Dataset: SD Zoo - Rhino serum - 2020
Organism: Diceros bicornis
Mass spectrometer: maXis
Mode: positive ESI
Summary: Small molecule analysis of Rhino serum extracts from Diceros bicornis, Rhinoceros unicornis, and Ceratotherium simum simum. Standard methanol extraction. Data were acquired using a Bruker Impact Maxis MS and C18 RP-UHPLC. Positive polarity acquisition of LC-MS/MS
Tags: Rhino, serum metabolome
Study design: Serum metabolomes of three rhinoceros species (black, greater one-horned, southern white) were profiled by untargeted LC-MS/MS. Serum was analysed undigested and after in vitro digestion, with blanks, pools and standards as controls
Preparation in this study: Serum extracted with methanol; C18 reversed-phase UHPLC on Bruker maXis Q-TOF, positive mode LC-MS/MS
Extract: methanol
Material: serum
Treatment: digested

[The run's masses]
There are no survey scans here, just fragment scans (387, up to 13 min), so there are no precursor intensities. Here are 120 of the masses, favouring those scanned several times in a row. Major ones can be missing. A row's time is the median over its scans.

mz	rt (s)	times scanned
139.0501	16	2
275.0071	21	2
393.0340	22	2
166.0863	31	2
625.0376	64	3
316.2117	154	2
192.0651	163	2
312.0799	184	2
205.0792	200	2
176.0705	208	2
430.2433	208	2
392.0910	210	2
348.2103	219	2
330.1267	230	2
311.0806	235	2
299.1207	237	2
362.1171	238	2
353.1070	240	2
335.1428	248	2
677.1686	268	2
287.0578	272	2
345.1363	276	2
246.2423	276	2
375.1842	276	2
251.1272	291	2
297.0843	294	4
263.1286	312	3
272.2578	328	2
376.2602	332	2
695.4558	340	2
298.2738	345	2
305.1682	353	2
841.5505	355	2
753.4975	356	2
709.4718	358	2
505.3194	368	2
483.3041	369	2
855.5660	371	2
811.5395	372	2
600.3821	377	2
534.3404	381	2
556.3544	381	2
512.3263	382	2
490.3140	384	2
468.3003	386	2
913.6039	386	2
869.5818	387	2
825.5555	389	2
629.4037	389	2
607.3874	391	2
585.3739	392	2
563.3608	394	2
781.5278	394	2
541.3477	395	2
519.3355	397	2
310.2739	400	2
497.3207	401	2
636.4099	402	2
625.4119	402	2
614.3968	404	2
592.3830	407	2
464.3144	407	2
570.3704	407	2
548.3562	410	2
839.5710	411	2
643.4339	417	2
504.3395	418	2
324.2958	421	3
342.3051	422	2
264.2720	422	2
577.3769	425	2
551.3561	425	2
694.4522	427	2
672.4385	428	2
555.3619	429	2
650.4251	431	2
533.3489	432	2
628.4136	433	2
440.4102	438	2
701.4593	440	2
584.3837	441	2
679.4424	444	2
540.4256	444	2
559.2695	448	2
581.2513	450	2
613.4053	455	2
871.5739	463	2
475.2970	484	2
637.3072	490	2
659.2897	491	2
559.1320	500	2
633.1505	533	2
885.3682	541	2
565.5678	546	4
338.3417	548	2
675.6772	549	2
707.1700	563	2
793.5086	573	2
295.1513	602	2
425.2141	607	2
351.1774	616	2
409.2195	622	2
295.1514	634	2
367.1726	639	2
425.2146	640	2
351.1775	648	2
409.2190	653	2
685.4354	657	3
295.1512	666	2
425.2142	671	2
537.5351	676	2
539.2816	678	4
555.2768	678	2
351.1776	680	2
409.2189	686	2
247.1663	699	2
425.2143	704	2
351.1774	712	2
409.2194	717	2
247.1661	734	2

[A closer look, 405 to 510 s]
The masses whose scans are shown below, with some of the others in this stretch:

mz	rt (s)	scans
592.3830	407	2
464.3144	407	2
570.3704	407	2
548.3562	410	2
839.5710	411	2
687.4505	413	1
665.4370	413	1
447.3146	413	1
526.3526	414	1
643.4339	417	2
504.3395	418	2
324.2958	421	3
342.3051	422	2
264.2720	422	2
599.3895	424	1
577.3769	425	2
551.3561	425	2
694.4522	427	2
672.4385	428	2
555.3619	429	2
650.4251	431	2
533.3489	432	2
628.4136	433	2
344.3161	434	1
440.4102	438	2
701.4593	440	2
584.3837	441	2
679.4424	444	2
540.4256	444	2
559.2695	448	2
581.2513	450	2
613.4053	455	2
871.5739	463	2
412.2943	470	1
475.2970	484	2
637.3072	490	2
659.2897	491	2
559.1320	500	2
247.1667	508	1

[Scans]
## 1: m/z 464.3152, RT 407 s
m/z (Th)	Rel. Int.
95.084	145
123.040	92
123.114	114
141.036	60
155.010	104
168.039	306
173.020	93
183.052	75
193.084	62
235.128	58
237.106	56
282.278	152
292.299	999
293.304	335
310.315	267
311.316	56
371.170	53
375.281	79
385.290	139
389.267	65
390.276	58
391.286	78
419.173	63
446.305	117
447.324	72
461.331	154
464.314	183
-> Tentative composition C23H47NO6P+. A better scan would help confirm this.

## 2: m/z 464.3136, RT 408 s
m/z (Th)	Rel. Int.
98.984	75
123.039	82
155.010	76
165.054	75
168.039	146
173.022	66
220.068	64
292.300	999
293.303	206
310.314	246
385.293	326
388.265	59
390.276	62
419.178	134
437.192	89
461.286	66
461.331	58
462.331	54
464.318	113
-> Ion formula C23H47NO6P+; adduct and structure open. A better scan would help confirm this.

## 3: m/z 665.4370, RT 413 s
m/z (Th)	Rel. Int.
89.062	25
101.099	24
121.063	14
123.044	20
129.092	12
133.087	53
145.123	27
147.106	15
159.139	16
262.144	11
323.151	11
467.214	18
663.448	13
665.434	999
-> Fragments with one fitting formula: 145.123 C8H17O2+, 123.044 C7H7O2+. No confident formula. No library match.

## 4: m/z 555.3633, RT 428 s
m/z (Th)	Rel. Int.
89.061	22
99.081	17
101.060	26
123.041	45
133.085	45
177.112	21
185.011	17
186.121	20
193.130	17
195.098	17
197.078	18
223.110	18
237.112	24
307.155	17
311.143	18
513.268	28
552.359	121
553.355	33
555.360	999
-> Fragments with one fitting formula: 101.060 C5H9O2+, 99.081 C6H11O+. No confident formula. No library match.

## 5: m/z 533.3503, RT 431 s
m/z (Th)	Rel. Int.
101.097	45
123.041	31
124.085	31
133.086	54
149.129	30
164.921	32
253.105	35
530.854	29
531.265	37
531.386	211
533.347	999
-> Fragments with one fitting formula: 149.129 C6H17N2O2+, 133.086 C6H13O3+. No confident formula. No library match.

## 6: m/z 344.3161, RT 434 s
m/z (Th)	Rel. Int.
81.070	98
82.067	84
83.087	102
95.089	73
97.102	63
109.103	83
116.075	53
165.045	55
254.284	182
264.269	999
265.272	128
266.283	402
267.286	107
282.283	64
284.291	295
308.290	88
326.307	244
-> Tentative composition C20H42NO3+. The call may need more than this one scan.
Chance of each structure for C20H41NO3 [M+H]+: N,N-bis(2-hydroxyethyl)hexadecanamide, CCCCCCCCCCCCCCCC(=O)N(CCO)CCO: 0.12 | 2-(2-hydroxyethylamino)ethyl hexadecanoate, CCCCCCCCCCCCCCCC(=O)OCCNCCO (in silico): 0.03 | not listed: 0.85
Annotated peaks: 81.070: C6H9+ | 97.102: C7H13+ | 254.284: C17H36N+ (loss of C3H6O3) | 264.269: C18H34N+ | 266.283: C18H36N+ (loss of C2H6O3)

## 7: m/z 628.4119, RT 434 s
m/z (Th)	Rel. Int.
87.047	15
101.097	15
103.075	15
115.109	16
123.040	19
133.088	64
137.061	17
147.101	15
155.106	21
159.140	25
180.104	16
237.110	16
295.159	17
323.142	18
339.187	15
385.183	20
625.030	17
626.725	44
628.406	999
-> Fragments with one fitting formula: 103.075 C5H11O2+, 101.097 C6H13O+. No confident formula. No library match.

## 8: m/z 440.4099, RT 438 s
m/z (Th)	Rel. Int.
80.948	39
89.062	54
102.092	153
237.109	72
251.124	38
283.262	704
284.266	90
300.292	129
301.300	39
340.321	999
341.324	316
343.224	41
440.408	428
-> C27H54NO3+; most likely C27H53NO3 as [M+H]+. No structure assigned. Likely class: Fatty Acyls. A better scan would help confirm this.
Chance of each structure for C27H53NO3 [M+H]+: CCCCCCCCCCCCCCCC(=O)OCCN1C(C)(C)CC(O)CC1(C)C (in silico): 0.19 | not listed: 0.81
Annotated peaks: 102.092: C5H12NO+ | 283.262: C18H35O2+ | 340.321: C21H42NO2+ | 440.408: C27H54NO3+ precursor

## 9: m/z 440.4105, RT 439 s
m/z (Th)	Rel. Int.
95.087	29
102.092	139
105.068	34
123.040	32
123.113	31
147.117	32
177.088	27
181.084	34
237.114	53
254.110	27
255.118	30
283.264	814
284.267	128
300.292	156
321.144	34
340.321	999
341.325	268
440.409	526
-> C27H54NO3+; most likely C27H53NO3 as [M+H]+. No structure assigned. A better scan would help confirm this.
Chance of each structure for C27H53NO3 [M+H]+: CCCCCCCCCCCCCCCC(=O)OCCN1C(C)(C)CC(O)CC1(C)C (in silico): 0.18 | not listed: 0.82
Annotated peaks: 102.092: C5H12NO+ | 283.264: C18H35O2+ | 340.321: C21H42NO2+ | 440.409: C27H54NO3+ precursor

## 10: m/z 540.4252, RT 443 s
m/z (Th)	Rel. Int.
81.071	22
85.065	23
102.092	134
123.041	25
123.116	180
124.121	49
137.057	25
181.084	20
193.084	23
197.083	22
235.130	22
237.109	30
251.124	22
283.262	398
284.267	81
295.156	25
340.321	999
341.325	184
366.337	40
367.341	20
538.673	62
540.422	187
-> C31H58NO6+; most likely C31H57NO6 as [M+H]+. No structure assigned.
Chance of each structure for C31H57NO6 [M+H]+: CCCCCCCCCCCCCCCC(=O)OCCN1C(C)(C)CC(OC(=O)CCC(=O)O)CC1(C)C (in silico): 0.23 | not listed: 0.77
Annotated peaks: 102.092: C5H12NO+ | 123.116: C9H15+ | 340.321: C21H42NO2+ | 366.337: C23H44NO2+ | 540.422: C31H58NO6+ precursor

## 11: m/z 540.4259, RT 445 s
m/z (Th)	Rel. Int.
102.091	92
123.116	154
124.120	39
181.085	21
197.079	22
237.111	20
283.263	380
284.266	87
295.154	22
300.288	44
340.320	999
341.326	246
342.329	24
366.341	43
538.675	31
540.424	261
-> C31H58NO6+; most likely C31H57NO6 as [M+H]+. No structure assigned. Likely class: Fatty Acyls.
Chance of each structure for C31H57NO6 [M+H]+: CCCCCCCCCCCCCCCC(=O)OCCN1C(C)(C)CC(OC(=O)CCC(=O)O)CC1(C)C (in silico): 0.23 | not listed: 0.77
Annotated peaks: 102.091: C5H12NO+ | 123.116: C9H15+ | 283.263: C18H35O2+ | 340.320: C21H42NO2+ | 540.424: C31H58NO6+ precursor

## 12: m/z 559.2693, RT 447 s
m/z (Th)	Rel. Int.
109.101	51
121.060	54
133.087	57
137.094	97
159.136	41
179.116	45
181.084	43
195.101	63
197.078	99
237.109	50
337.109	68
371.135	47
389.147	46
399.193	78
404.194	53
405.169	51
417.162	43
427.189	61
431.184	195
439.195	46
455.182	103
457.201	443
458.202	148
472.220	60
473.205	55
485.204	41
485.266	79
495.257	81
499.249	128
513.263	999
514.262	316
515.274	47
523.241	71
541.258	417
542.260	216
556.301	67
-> Tentative composition C34H39O7+.
Chance of each structure for C34H38O7 [M+H]+: CC1(C)CCCC2(C)C3=CC(=O)C(=O)C(=C4C(=O)C5C(C)(C)CCCC5(C)c5cc(O)c(O)cc54)C3=C(O)C(O)=C12: 0.22 | CC(=O)C1=C(O)C2(O)C(=O)C3=C(O)c4c(O)ccc(-c5ccc(C(C)C)cc5)c4CC3(C)CC2(C)C(C(C)C)C1=O: 0.06 | not listed: 0.72
Annotated peaks: 109.101: C8H13+ | 195.101: C11H15O3+ | 399.193: C27H27O3+ | 405.169: C25H25O5+ | 427.189: C28H27O4+ | 431.184: C27H27O5+ | 457.201: C29H29O5+ | 499.249: C32H35O5+ (loss of C2H4O2) | 513.263: C33H37O5+ (loss of CH2O2) | 541.258: C34H37O6+ (loss of H2O)

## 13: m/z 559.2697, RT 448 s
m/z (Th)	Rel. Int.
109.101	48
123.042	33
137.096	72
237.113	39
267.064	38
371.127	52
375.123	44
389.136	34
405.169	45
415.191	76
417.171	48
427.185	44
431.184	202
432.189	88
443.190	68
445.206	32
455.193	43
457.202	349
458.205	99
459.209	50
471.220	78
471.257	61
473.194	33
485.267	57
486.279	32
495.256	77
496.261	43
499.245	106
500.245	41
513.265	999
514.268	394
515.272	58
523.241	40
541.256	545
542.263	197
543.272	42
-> Tentative composition C34H39O7+.
Chance of each structure for C34H38O7 [M+H]+: CC1(C)CCCC2(C)C3=CC(=O)C(=O)C(=C4C(=O)C5C(C)(C)CCCC5(C)c5cc(O)c(O)cc54)C3=C(O)C(O)=C12: 0.22 | CC(=O)C1=C(O)C2(O)C(=O)C3=C(O)c4c(O)ccc(-c5ccc(C(C)C)cc5)c4CC3(C)CC2(C)C(C(C)C)C1=O: 0.06 | not listed: 0.72
Annotated peaks: 109.101: C8H13+ | 137.096: C9H13O+ | 371.127: C24H19O4+ | 375.123: C23H19O5+ | 405.169: C25H25O5+ | 415.191: C27H27O4+ | 417.171: C26H25O5+ | 431.184: C27H27O5+ | 457.202: C29H29O5+ | 485.267: C32H37O4+ (loss of C2H2O3) | 495.256: C33H35O4+ (loss of CH2O2 + H2O) | 499.245: C32H35O5+ (loss of C2H4O2) | 513.265: C33H37O5+ (loss of CH2O2) | 541.256: C34H37O6+ (loss of H2O)

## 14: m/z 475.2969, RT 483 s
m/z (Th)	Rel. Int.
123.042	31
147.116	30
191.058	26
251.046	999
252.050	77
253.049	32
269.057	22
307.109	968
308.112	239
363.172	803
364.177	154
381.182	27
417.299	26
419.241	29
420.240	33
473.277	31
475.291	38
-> C28H44O4P+; most likely C28H43O4P as [M+H]+. No structure assigned. Likely class: Organic phosphoric acids and derivatives.
Annotated peaks: 251.046: C12H12O4P+ | 307.109: C16H20O4P+ | 363.172: C20H28O4P+

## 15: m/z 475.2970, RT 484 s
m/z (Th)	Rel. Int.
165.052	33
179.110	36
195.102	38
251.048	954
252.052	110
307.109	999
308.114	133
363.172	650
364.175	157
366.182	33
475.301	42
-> C28H44O4P+; most likely C28H43O4P as [M+H]+. No structure assigned.
Annotated peaks: 251.048: C12H12O4P+ | 307.109: C16H20O4P+ | 363.172: C20H28O4P+ | 475.301: C28H44O4P+ precursor

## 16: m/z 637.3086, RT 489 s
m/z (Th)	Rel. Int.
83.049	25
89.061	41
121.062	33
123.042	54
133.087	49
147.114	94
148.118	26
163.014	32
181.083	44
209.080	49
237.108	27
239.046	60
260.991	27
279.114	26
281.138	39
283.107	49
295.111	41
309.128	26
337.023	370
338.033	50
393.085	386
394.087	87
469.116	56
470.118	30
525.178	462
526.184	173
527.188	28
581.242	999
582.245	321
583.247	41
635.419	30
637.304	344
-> Tentative composition C33H51O8P2+.
Chance of each structure for C33H50O8P2 [M+H]+: CC(C)(C)c1ccc(OP2(=O)OCC3(CO2)COP(=O)(Oc2ccc(C(C)(C)C)cc2C(C)(C)C)OC3)c(C(C)(C)C)c1: 0.47 | not listed: 0.53
Annotated peaks: 209.080: C11H13O4+ | 239.046: C11H12O4P+ | 337.023: C11H15O8P2+ | 393.085: C15H23O8P2+ | 469.116: C21H27O8P2+ | 525.178: C25H35O8P2+ | 581.242: C29H43O8P2+ (loss of C4H8) | 637.304: C33H51O8P2+ precursor

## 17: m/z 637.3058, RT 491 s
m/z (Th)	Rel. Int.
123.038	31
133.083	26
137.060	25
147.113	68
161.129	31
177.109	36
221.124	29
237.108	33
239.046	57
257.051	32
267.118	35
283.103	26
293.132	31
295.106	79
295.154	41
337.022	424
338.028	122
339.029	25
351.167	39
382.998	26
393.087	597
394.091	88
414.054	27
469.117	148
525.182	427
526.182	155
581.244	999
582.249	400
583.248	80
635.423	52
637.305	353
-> Tentative composition C33H51O8P2+.
Chance of each structure for C33H50O8P2 [M+H]+: CC(C)(C)c1ccc(OP2(=O)OCC3(CO2)COP(=O)(Oc2ccc(C(C)(C)C)cc2C(C)(C)C)OC3)c(C(C)(C)C)c1: 0.47 | not listed: 0.53
Annotated peaks: 239.046: C11H12O4P+ | 295.106: C8H25O7P2+ | 295.154: C16H23O5+ | 393.087: C15H23O8P2+ | 469.117: C21H27O8P2+ | 525.182: C25H35O8P2+ | 581.244: C29H43O8P2+ (loss of C4H8) | 637.305: C33H51O8P2+ precursor

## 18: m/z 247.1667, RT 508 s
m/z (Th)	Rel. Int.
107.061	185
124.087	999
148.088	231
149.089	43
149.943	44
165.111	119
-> Tentative composition C12H19N6+.
Annotated peaks: 107.061: C6H7N2+ | 124.087: C6H10N3+

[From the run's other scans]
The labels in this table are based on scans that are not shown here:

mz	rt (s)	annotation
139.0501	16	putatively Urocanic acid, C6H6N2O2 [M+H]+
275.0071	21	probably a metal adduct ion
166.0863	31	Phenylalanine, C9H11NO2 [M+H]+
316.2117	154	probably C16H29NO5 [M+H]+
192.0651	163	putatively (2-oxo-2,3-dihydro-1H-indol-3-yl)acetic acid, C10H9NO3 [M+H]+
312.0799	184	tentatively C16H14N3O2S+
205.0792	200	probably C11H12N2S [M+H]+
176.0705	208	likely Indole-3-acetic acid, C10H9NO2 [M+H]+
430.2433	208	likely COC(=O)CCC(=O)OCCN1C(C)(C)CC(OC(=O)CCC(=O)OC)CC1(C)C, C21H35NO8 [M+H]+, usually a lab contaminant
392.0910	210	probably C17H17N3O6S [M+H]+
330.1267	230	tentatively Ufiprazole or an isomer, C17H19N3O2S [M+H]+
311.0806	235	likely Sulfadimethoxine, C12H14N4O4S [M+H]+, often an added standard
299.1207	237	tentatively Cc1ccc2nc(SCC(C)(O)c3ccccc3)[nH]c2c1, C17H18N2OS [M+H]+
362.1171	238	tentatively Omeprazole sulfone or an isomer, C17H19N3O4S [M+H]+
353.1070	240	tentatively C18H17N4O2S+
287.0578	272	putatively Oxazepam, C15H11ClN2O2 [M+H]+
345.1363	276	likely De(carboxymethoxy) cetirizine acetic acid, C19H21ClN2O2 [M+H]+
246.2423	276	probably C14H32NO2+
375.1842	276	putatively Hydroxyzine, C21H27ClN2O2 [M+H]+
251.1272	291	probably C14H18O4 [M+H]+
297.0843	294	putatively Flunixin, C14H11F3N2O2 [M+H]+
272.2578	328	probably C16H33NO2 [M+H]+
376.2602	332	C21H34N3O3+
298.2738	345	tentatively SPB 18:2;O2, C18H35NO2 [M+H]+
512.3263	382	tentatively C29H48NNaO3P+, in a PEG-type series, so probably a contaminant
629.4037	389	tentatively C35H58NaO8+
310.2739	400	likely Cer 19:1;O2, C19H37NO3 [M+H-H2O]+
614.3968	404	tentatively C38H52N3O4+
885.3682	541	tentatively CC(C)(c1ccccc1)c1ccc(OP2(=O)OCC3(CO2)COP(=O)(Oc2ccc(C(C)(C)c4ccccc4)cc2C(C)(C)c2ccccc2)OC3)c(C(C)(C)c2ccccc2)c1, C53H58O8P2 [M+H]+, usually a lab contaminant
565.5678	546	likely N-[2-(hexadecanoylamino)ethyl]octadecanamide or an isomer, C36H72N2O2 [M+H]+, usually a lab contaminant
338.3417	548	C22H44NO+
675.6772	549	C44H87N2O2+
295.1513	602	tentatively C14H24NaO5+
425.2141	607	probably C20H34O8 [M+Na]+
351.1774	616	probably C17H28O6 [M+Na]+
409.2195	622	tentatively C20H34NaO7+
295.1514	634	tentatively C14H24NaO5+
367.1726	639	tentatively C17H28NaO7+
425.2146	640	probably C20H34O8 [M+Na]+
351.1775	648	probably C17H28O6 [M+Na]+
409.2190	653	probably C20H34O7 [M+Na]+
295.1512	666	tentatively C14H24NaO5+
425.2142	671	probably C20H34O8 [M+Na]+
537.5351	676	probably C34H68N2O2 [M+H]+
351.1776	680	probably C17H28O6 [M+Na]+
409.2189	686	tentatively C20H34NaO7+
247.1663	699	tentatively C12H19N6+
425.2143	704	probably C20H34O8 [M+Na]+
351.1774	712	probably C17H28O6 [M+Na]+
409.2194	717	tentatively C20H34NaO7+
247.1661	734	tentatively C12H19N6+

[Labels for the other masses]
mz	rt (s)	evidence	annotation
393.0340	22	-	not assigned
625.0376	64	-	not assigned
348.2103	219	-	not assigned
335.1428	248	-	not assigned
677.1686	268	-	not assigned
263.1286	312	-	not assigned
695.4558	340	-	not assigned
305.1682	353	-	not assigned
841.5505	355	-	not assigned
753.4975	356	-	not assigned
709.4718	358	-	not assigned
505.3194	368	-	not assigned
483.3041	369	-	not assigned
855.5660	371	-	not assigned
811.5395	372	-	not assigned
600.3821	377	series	likely an ethoxylated polymer, one of a series 44.026 Da apart in neutral mass
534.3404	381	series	likely an ethoxylated polymer, one of a series 44.026 Da apart in neutral mass
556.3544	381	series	likely an ethoxylated polymer, one of a series 44.026 Da apart in neutral mass
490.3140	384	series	likely an ethoxylated polymer, one of a series 44.026 Da apart in neutral mass
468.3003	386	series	likely an ethoxylated polymer, one of a series 44.026 Da apart in neutral mass
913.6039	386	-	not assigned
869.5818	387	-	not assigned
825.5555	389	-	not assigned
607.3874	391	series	likely an ethoxylated polymer, one of a series 44.026 Da apart in neutral mass
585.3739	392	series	likely an ethoxylated polymer, one of a series 44.026 Da apart in neutral mass
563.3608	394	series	likely an ethoxylated polymer, one of a series 44.026 Da apart in neutral mass
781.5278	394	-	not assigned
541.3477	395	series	likely an ethoxylated polymer, one of a series 44.026 Da apart in neutral mass
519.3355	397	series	likely an ethoxylated polymer, one of a series 44.026 Da apart in neutral mass
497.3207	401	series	likely an ethoxylated polymer, one of a series 44.026 Da apart in neutral mass
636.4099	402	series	likely an ethoxylated polymer, one of a series 44.026 Da apart in neutral mass
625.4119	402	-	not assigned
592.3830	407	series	likely an ethoxylated polymer, one of a series 44.026 Da apart in neutral mass
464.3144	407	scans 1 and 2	tentatively C23H47NO6P+
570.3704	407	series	likely an ethoxylated polymer, one of a series 44.026 Da apart in neutral mass
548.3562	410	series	likely an ethoxylated polymer, one of a series 44.026 Da apart in neutral mass
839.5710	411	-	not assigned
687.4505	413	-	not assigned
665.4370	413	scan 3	not assigned
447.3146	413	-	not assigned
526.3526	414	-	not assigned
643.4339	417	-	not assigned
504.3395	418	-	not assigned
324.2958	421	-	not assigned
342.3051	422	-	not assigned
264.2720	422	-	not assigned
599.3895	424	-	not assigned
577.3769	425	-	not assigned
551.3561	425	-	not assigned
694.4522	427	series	likely an ethoxylated polymer, one of a series 44.026 Da apart in neutral mass
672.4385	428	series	likely an ethoxylated polymer, one of a series 44.026 Da apart in neutral mass
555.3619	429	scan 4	not assigned
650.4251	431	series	likely an ethoxylated polymer, one of a series 44.026 Da apart in neutral mass
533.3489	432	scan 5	not assigned
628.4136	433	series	likely an ethoxylated polymer, one of a series 44.026 Da apart in neutral mass
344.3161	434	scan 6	tentatively C20H42NO3+
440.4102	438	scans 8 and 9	probably C27H53NO3 [M+H]+
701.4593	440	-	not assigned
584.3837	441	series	likely an ethoxylated polymer, one of a series 44.026 Da apart in neutral mass
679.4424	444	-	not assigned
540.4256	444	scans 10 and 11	probably C31H57NO6 [M+H]+
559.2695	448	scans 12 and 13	tentatively C34H39O7+
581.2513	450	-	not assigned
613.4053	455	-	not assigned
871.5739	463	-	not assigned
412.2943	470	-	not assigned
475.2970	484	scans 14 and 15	probably C28H43O4P [M+H]+
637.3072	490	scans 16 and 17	tentatively C33H51O8P2+
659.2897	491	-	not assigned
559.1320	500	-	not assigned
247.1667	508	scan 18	tentatively C12H19N6+
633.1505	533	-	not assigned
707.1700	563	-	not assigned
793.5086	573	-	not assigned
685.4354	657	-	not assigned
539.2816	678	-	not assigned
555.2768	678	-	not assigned